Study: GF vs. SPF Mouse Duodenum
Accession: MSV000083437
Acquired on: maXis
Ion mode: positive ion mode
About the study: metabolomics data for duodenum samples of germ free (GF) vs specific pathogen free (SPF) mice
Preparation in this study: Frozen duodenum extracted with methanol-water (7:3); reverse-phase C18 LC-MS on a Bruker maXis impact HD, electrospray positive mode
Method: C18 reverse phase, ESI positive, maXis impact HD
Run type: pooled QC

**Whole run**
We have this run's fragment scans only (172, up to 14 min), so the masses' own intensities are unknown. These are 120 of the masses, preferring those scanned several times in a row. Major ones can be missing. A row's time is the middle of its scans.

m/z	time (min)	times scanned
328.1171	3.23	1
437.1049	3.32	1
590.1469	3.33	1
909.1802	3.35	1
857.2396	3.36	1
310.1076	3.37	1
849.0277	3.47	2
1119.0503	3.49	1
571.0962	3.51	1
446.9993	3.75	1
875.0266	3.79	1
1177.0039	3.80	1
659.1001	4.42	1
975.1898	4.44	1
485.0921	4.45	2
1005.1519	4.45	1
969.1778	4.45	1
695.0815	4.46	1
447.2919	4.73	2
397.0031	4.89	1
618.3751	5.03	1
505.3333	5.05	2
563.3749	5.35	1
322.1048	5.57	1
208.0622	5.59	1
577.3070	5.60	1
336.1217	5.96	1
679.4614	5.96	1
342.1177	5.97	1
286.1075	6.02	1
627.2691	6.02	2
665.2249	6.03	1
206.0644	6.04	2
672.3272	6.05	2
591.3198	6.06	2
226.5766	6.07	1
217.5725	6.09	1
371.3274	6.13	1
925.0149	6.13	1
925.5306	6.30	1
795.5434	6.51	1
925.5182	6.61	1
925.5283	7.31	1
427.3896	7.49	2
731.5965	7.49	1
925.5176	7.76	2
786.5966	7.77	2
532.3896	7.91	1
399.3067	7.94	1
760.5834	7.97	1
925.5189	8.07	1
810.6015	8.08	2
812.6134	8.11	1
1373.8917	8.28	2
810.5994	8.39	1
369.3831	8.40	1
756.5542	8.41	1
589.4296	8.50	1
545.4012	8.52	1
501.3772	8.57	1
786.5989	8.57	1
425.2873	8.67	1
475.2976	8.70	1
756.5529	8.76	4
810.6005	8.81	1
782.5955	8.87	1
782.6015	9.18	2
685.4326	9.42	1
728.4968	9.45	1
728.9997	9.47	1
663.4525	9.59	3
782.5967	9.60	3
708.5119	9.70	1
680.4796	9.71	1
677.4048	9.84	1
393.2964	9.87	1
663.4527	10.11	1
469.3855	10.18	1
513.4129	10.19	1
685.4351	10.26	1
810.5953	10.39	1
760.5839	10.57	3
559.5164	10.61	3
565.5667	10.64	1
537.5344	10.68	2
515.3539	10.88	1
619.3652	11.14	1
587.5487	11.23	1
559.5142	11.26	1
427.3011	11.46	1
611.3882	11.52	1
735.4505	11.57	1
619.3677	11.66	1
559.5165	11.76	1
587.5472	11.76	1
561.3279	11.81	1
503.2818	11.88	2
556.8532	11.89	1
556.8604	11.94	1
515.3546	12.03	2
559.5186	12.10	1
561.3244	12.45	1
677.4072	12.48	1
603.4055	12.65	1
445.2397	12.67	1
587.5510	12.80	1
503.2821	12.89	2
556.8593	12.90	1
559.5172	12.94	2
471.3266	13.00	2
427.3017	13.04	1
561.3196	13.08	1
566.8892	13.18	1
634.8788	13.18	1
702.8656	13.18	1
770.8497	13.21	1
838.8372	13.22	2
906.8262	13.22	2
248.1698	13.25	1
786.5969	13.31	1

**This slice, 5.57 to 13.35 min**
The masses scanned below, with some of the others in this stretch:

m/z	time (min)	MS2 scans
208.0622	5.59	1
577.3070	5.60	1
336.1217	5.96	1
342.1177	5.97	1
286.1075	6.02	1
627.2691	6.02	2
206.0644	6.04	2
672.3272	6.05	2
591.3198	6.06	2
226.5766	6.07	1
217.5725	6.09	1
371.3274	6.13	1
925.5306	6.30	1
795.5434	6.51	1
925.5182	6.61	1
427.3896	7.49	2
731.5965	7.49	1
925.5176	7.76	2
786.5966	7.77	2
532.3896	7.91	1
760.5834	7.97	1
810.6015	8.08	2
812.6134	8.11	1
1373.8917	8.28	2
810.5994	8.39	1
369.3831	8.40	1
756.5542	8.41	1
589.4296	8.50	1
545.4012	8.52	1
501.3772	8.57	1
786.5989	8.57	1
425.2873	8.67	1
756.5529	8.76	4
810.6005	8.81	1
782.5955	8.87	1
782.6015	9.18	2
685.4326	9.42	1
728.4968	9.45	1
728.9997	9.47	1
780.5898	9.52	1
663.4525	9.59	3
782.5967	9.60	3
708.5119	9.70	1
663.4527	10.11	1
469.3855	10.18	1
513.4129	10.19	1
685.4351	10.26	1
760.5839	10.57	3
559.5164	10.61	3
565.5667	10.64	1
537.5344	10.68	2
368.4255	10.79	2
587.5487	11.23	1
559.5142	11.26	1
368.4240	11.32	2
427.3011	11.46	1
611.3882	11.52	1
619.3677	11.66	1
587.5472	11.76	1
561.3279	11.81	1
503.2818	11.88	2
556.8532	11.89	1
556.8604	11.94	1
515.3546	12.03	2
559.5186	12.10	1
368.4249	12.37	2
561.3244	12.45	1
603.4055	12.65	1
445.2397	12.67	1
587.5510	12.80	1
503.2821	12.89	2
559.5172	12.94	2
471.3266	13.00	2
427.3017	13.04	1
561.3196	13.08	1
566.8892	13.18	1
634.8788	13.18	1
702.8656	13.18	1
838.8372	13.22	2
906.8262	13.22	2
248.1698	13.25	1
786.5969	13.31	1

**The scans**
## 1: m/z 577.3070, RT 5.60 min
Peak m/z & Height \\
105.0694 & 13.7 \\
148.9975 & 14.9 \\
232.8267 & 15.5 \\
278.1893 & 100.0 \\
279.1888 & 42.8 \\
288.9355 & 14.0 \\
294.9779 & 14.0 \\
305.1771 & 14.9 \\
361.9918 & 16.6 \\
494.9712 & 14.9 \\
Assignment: No formula scored well. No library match.

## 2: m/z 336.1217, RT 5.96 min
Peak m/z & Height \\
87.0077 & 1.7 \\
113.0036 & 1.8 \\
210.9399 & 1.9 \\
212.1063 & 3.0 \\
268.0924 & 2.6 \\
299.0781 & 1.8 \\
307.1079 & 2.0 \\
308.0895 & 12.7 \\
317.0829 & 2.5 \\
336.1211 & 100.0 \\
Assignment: Best ion formula, uncertain: C18H19NNaO4+. A better scan would help confirm this.

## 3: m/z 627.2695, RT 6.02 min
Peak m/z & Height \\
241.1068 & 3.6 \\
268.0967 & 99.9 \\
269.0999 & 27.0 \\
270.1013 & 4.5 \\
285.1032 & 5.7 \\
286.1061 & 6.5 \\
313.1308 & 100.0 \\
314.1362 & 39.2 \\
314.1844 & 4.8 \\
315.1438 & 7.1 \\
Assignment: Composition C36H39N2O8+; not identified further. (p = 0.99). Likely class: Coumarins and derivatives.
Annotated peaks:
  268.0967 C16H14NO3+
  285.1032 C19H13N2O+
  286.1061 C16H16NO4+
  313.1308 C18H19NO4+•
  315.1438 C15H23O7+

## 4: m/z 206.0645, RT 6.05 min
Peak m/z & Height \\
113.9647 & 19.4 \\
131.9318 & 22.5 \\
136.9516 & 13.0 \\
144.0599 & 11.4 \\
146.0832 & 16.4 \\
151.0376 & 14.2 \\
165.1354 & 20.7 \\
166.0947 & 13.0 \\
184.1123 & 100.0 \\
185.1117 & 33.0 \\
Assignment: No formula scored well. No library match.

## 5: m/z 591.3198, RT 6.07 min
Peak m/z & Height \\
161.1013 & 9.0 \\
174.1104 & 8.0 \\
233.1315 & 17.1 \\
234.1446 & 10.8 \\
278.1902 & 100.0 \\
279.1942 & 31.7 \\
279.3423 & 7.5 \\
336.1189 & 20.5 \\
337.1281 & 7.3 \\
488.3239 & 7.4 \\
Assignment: No formula scored well. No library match.

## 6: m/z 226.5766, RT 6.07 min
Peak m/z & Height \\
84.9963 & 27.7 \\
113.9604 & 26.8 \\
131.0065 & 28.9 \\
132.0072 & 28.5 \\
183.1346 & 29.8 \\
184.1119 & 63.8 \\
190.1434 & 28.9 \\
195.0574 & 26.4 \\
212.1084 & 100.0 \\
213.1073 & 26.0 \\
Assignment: No formula scored well. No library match.

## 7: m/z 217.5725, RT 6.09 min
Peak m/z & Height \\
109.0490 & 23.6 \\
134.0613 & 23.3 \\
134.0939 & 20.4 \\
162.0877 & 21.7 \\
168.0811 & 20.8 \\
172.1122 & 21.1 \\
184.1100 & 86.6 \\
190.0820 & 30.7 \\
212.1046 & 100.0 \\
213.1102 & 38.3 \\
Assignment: No formula scored well. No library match.

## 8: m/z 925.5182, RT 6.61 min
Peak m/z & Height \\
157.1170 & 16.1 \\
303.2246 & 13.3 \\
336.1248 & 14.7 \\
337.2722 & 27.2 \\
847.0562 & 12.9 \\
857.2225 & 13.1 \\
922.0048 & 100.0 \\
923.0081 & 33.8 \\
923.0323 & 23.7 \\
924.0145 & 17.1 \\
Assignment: Best ion formula, uncertain: C45H83O15P2+. Some main peaks are unassigned, so the spectrum may be mixed.

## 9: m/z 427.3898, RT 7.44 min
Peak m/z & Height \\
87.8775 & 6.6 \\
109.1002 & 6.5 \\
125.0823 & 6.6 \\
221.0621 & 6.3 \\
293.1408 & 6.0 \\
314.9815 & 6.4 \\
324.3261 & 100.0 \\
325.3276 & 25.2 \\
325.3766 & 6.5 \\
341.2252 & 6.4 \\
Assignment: Ion C25H51N2O3+, likely [M+H]+ of C25H50N2O3; structure open. (p = 0.92). Likely class: Carboxylic acids and derivatives.
Candidates for C25H50N2O3 [M+H]+, with the chance of each:
  38% carboxymethyl-dimethyl-[3-(octadecanoylamino)propyl]azanium, CCCCCCCCCCCCCCCCCC(=O)NCCC[N+](C)(C)CC(=O)[O-]
  7% CC(C)CCCCCCCCCCCCCCC(=O)NCCC[N+](C)(C)CC(=O)[O-]
  55% not listed
Annotated peaks:
  109.1002 C8H13+
  324.3261 C21H42NO+

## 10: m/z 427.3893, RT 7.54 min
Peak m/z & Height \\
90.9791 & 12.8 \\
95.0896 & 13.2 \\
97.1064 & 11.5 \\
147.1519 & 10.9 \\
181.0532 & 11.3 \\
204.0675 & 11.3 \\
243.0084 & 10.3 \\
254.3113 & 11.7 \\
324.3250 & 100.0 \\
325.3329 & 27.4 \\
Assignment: Ion C25H51N2O3+, likely [M+H]+ of C25H50N2O3; structure open. (p = 0.84).
Candidates for C25H50N2O3 [M+H]+, with the chance of each:
  38% carboxymethyl-dimethyl-[3-(octadecanoylamino)propyl]azanium, CCCCCCCCCCCCCCCCCC(=O)NCCC[N+](C)(C)CC(=O)[O-]
  8% CC(C)CCCCCCCCCCCCCCC(=O)NCCC[N+](C)(C)CC(=O)[O-]
  54% not listed
Annotated peaks:
  324.3250 C21H42NO+

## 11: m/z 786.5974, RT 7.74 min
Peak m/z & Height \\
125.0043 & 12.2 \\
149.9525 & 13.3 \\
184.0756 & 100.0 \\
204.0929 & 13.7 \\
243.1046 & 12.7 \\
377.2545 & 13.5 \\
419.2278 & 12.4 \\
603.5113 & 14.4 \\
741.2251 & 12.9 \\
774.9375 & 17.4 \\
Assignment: Best ion formula, uncertain: C44H85NO8P+.

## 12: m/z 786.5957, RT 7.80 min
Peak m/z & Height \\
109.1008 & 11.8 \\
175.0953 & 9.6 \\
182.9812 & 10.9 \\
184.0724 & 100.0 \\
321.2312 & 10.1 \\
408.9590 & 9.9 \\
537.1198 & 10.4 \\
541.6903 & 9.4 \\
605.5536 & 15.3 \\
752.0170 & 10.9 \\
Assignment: Fragments are those of a phosphatidylcholine. Mass fits PC 36:2, C44H84NO8P, as [M+H]+. Sum composition; the individual chains are not resolved.
Annotated peaks:
  109.1008 C8H13+
  184.0724 C5H15NO4P+
  321.2312 C19H31NO3+•

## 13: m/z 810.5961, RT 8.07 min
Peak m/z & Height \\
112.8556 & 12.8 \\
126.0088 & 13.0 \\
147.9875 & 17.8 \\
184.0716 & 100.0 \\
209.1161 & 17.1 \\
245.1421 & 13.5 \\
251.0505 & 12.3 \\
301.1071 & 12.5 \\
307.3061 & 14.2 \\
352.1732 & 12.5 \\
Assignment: Best ion formula, uncertain: C44H86NNaO8P+. Another ion of the same compound would help confirm this.

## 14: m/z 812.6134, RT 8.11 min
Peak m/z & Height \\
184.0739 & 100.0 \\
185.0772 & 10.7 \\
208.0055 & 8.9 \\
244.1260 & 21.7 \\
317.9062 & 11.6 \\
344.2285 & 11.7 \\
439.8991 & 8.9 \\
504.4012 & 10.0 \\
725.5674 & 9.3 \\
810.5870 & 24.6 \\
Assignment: Best ion formula, uncertain: C46H87NO8P+. (p = 0.58).
Annotated peaks:
  184.0739 C5H15NO4P+

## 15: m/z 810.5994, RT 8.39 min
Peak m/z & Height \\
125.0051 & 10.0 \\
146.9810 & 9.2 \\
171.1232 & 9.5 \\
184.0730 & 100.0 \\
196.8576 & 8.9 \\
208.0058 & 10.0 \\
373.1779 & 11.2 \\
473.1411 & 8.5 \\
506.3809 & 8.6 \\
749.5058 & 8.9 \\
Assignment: Likely the lipid PC 38:4 (C46H84NO8P, [M+H]+). (p = 0.80).
Annotated peaks:
  184.0730 C5H15NO4P+
  373.1779 C18H30O6P+

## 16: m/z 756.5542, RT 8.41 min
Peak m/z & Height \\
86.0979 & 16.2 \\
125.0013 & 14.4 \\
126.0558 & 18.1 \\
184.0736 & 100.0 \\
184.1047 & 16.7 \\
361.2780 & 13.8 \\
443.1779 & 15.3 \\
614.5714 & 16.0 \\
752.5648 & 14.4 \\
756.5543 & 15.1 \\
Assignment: Ion C42H79NO8P+, likely [M+H]+ of C42H78NO8P; structure open.

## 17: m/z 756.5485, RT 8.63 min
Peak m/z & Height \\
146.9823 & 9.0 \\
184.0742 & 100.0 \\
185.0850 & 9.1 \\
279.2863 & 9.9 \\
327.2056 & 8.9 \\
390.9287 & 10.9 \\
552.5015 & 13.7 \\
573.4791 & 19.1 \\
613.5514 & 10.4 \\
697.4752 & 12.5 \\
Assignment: Precursor loses C3H9N to 697.4752. No formula scored well. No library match.

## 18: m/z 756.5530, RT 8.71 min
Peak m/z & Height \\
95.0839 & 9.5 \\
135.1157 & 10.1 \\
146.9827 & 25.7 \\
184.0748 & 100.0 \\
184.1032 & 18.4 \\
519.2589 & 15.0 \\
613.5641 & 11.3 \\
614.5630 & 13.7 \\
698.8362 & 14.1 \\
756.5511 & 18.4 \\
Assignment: Ion C42H79NO8P+, likely [M+H]+ of C42H78NO8P; structure open. (p = 0.84).
Annotated peaks:
  184.0748 C12H10NO+
  756.5511 C42H79NO8P+ precursor

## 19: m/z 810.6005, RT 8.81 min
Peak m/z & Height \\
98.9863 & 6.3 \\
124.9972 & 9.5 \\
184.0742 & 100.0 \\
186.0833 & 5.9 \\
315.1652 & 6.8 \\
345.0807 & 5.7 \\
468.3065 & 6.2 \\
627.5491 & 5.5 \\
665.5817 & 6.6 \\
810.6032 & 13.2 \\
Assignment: Likely the lipid PC 38:4 (C46H84NO8P, [M+H]+). (p = 0.82).
Annotated peaks:
  184.0742 C5H15NO4P+
  468.3065 C22H47NO7P+
  810.6032 C46H85NO8P+ precursor

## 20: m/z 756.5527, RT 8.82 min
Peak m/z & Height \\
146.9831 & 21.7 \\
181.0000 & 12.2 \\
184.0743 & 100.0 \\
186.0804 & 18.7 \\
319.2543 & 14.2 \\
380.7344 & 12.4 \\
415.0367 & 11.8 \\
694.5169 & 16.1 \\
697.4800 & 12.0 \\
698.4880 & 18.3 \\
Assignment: Composition C42H79NO8P+; not identified further.

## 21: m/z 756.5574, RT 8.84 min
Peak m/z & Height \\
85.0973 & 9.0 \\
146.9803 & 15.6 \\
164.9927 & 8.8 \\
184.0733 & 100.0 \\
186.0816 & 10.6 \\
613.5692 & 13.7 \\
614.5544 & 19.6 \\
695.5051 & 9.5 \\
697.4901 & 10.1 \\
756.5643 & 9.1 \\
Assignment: Best ion formula, uncertain: C42H79NO8P+. (p = 0.90). Likely class: Glycerophospholipids. A better scan would help confirm this.
Annotated peaks:
  184.0733 C5H15NO4P+

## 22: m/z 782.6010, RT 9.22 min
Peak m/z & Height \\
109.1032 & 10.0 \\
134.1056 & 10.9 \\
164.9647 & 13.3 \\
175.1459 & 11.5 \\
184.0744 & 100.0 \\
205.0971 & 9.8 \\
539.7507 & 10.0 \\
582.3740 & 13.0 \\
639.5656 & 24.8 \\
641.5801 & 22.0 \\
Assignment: Precursor loses C2H8NO4P to 641.5801. No formula scored well. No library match.

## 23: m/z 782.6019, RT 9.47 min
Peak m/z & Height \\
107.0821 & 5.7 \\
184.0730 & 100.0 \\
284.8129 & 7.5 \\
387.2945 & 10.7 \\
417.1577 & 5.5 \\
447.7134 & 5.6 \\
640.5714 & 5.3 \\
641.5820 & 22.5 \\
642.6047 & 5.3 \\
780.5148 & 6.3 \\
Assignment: The ion is best explained as C45H85NO7P+.
Annotated peaks:
  184.0730 C5H15NO4P+

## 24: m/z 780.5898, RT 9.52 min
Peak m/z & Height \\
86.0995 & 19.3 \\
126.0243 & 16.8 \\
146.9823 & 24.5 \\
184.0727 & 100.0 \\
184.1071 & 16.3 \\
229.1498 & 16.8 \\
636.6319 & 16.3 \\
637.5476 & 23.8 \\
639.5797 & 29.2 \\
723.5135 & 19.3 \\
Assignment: Best ion formula, uncertain: C45H83NO7P+.

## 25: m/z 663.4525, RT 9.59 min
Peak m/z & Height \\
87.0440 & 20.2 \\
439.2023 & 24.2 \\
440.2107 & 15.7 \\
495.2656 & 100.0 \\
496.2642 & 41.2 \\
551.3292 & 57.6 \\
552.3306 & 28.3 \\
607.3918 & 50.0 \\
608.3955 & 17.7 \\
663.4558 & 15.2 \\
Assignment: [M+H]+ of C42H63O4P; probably Tris(2,4-di-tert-butylphenyl)phosphate, CC(C)(C)c1ccc(OP(=O)(Oc2ccc(C(C)(C)C)cc2C(C)(C)C)Oc2ccc(C(C)(C)C)cc2C(C)(C)C)c(C(C)(C)C)c1 or a near isomer. (p = 0.75).
Candidates for C42H63O4P [M+H]+, with the chance of each:
  43% Tris(2,4-di-tert-butylphenyl)phosphate, CC(C)(C)c1ccc(OP(=O)(Oc2ccc(C(C)(C)C)cc2C(C)(C)C)Oc2ccc(C(C)(C)C)cc2C(C)(C)C)c(C(C)(C)C)c1
  5% tris(2,6-ditert-butylphenyl) phosphate, CC(C)(C)c1cccc(C(C)(C)C)c1OP(=O)(Oc1c(C(C)(C)C)cccc1C(C)(C)C)Oc1c(C(C)(C)C)cccc1C(C)(C)C
  52% not listed
Annotated peaks:
  439.2023 C26H32O4P+
  440.2107 C26H33O4P+•
  495.2656 C30H40O4P+
  551.3292 C34H48O4P+
  607.3918 C38H56O4P+
  663.4558 C42H64O4P+ precursor

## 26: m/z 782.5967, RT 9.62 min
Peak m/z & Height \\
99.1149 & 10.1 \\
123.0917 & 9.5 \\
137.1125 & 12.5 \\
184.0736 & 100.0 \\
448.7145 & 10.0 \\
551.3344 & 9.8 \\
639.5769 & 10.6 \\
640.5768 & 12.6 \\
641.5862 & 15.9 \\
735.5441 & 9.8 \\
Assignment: No formula scored well. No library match.

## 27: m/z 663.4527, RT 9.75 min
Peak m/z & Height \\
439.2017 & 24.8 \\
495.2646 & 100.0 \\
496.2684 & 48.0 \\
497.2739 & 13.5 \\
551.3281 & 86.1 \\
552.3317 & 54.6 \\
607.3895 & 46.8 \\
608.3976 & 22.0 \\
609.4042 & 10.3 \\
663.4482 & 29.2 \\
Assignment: [M+H]+ of C42H63O4P, probably Tris(2,4-di-tert-butylphenyl)phosphate, CC(C)(C)c1ccc(OP(=O)(Oc2ccc(C(C)(C)C)cc2C(C)(C)C)Oc2ccc(C(C)(C)C)cc2C(C)(C)C)c(C(C)(C)C)c1. (p = 0.80).
Candidates for C42H63O4P [M+H]+, with the chance of each:
  80% Tris(2,4-di-tert-butylphenyl)phosphate, CC(C)(C)c1ccc(OP(=O)(Oc2ccc(C(C)(C)C)cc2C(C)(C)C)Oc2ccc(C(C)(C)C)cc2C(C)(C)C)c(C(C)(C)C)c1
  20% not listed
Annotated peaks:
  439.2017 C26H32O4P+
  495.2646 C30H40O4P+
  551.3281 C34H48O4P+
  607.3895 C38H56O4P+
  608.3976 C38H57O4P+•
  609.4042 C38H58O4P+
  663.4482 C42H64O4P+ precursor

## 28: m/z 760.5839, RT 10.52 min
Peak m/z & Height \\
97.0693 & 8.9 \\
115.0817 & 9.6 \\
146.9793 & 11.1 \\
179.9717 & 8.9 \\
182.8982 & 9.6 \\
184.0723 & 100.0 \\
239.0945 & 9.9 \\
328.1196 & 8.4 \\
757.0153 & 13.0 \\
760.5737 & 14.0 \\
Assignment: Ion C42H83NO8P+, likely [M+H]+ of C42H82NO8P; structure open. (p = 0.85).
Annotated peaks:
  184.0723 C5H15NO4P+

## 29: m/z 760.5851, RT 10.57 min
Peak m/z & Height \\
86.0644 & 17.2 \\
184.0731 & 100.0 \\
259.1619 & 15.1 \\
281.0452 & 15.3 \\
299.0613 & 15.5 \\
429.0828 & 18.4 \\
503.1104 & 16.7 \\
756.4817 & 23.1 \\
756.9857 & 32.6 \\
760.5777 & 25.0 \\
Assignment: [M+H]+ of PC 34:1, C42H82NO8P (rule-based lipid annotation).
Annotated peaks:
  184.0731 C5H15NO4P+
  760.5777 C42H83NO8P+ precursor

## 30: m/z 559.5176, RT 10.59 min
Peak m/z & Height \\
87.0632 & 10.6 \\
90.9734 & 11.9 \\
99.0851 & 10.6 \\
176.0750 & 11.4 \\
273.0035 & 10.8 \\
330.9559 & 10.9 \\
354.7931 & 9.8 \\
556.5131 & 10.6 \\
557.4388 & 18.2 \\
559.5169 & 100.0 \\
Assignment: Best ion formula, uncertain: C34H68N2NaO2+. Another ion of the same compound would help confirm this.

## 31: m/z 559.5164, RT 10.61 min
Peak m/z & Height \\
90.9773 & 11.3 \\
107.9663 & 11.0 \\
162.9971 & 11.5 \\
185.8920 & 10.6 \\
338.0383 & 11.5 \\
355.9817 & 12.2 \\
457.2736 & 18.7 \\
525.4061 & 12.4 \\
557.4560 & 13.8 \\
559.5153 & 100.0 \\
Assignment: Best ion formula, uncertain: C34H68N2NaO2+. Another ion of the same compound would help confirm this.

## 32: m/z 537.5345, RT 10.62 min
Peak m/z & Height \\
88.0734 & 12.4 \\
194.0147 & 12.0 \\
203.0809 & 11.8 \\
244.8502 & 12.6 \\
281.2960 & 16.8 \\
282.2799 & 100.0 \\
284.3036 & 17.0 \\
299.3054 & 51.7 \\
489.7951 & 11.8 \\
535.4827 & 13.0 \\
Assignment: Ion C34H69N2O2+, likely [M+H]+ of C34H68N2O2; structure open. Some main peaks are unassigned, so the spectrum may be mixed.

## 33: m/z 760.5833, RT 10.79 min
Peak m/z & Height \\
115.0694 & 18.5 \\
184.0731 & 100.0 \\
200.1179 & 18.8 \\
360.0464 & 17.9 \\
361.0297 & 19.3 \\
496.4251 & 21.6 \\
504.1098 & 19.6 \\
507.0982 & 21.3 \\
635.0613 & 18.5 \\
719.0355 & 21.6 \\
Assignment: phosphatidylcholine; PC 34:1; C42H82NO8P; [M+H]+.
Annotated peaks:
  184.0731 C5H15NO4P+

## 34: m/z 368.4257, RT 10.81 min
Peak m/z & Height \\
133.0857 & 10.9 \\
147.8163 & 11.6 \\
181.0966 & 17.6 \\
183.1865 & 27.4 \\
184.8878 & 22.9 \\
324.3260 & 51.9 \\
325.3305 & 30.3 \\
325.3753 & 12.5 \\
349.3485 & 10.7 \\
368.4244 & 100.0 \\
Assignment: Best ion formula, uncertain: C25H54N+. A better scan would help confirm this. Some main peaks are unassigned, so the spectrum may be mixed.

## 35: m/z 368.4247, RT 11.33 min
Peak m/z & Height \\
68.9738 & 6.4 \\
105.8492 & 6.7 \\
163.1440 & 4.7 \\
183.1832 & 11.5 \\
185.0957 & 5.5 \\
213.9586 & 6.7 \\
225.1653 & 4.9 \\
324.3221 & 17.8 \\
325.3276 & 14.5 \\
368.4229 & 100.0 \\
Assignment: Best ion formula, uncertain: C25H54N+. A better scan would help confirm this.

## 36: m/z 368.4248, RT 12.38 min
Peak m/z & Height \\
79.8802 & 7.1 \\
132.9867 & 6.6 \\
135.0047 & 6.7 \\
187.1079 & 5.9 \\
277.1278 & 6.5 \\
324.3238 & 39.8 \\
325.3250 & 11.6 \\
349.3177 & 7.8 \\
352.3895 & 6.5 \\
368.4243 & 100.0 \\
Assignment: Best ion formula, uncertain: C25H54N+. A better scan would help confirm this.

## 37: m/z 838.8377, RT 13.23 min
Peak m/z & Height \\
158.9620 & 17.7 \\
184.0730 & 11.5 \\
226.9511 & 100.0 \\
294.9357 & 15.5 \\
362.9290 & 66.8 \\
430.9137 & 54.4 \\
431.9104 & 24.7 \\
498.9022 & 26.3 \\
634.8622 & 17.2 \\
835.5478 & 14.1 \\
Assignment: Likely salt cluster ion. A better scan would help confirm this. (p = 0.91)

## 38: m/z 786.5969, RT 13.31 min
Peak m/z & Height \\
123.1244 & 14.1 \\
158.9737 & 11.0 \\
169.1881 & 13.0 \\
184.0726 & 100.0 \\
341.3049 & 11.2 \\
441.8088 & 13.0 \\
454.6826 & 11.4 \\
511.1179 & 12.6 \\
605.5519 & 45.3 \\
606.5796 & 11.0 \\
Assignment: Level 3: PC 36:2 | C44H84NO8P | [M+H]+.
Annotated peaks:
  184.0726 C5H15NO4P+
  341.3049 C21H41O3+
  605.5519 C39H73O4+
  606.5796 C39H76NO3+

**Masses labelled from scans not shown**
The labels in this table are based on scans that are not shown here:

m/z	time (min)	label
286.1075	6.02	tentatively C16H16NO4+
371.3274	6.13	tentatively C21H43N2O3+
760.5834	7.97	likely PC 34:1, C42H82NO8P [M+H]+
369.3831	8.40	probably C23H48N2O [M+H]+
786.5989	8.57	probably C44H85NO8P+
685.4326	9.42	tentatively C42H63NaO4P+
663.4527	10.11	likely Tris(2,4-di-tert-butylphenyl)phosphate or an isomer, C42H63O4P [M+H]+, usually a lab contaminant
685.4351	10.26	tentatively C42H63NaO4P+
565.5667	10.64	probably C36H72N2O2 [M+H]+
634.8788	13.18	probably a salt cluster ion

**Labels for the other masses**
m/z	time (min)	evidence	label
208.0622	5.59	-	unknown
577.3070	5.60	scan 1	unknown
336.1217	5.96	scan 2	tentatively C18H19NNaO4+
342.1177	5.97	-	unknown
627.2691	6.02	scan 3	C36H39N2O8+
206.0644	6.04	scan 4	unknown
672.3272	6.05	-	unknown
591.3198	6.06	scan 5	unknown
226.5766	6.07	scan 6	unknown
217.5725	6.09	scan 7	unknown
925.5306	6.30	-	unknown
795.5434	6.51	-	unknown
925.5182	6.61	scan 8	tentatively C45H83O15P2+ (the spectrum may be mixed)
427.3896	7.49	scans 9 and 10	probably C25H50N2O3 [M+H]+
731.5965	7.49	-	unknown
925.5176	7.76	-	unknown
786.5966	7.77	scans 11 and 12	PC 36:2, C44H84NO8P [M+H]+
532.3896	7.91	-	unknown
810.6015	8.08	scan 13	tentatively C44H86NNaO8P+
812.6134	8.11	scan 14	tentatively C46H87NO8P+
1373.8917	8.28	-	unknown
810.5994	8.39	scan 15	likely PC 38:4, C46H84NO8P [M+H]+
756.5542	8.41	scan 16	probably C42H78NO8P [M+H]+
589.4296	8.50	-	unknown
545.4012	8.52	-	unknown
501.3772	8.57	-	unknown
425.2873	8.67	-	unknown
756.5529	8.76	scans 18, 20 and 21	probably C42H78NO8P [M+H]+
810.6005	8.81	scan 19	likely PC 38:4, C46H84NO8P [M+H]+
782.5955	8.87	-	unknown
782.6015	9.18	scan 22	unknown
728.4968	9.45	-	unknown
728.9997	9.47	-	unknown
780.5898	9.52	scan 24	tentatively C45H83NO7P+
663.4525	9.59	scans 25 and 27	likely Tris(2,4-di-tert-butylphenyl)phosphate or an isomer, C42H63O4P [M+H]+, usually a lab contaminant
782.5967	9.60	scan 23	C45H85NO7P+
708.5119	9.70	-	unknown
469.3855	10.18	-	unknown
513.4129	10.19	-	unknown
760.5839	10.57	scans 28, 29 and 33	PC 34:1, C42H82NO8P [M+H]+
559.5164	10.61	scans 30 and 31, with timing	probably [M+Na]+ of the molecule that gives 537.5344 (C34H68N2O2)
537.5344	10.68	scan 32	probably C34H68N2O2 [M+H]+ (the spectrum may be mixed)
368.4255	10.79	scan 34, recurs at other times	tentatively C25H54N+ (the spectrum may be mixed) (perhaps background, or a peak's tail)
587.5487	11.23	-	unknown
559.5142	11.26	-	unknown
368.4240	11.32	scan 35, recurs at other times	tentatively C25H54N+ (perhaps background, or a peak's tail)
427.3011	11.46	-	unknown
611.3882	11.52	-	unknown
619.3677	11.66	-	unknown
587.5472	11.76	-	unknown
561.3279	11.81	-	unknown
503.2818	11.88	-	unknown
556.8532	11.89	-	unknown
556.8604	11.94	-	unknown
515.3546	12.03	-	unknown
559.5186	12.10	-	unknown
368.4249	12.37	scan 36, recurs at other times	tentatively C25H54N+ (perhaps background, or a peak's tail)
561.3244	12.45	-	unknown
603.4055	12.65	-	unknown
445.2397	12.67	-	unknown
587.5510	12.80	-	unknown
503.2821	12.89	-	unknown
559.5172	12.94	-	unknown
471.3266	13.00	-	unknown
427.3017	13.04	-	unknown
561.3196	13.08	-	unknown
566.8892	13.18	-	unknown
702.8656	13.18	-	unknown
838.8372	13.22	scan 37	probably a salt cluster ion
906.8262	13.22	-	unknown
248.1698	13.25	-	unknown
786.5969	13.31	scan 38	PC 36:2, C44H84NO8P [M+H]+

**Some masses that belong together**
- At 10.68 min, 2 masses probably come from one molecule, C34H68N2O2: 537.5344 [M+H]+ and 559.5164 [M+Na]+.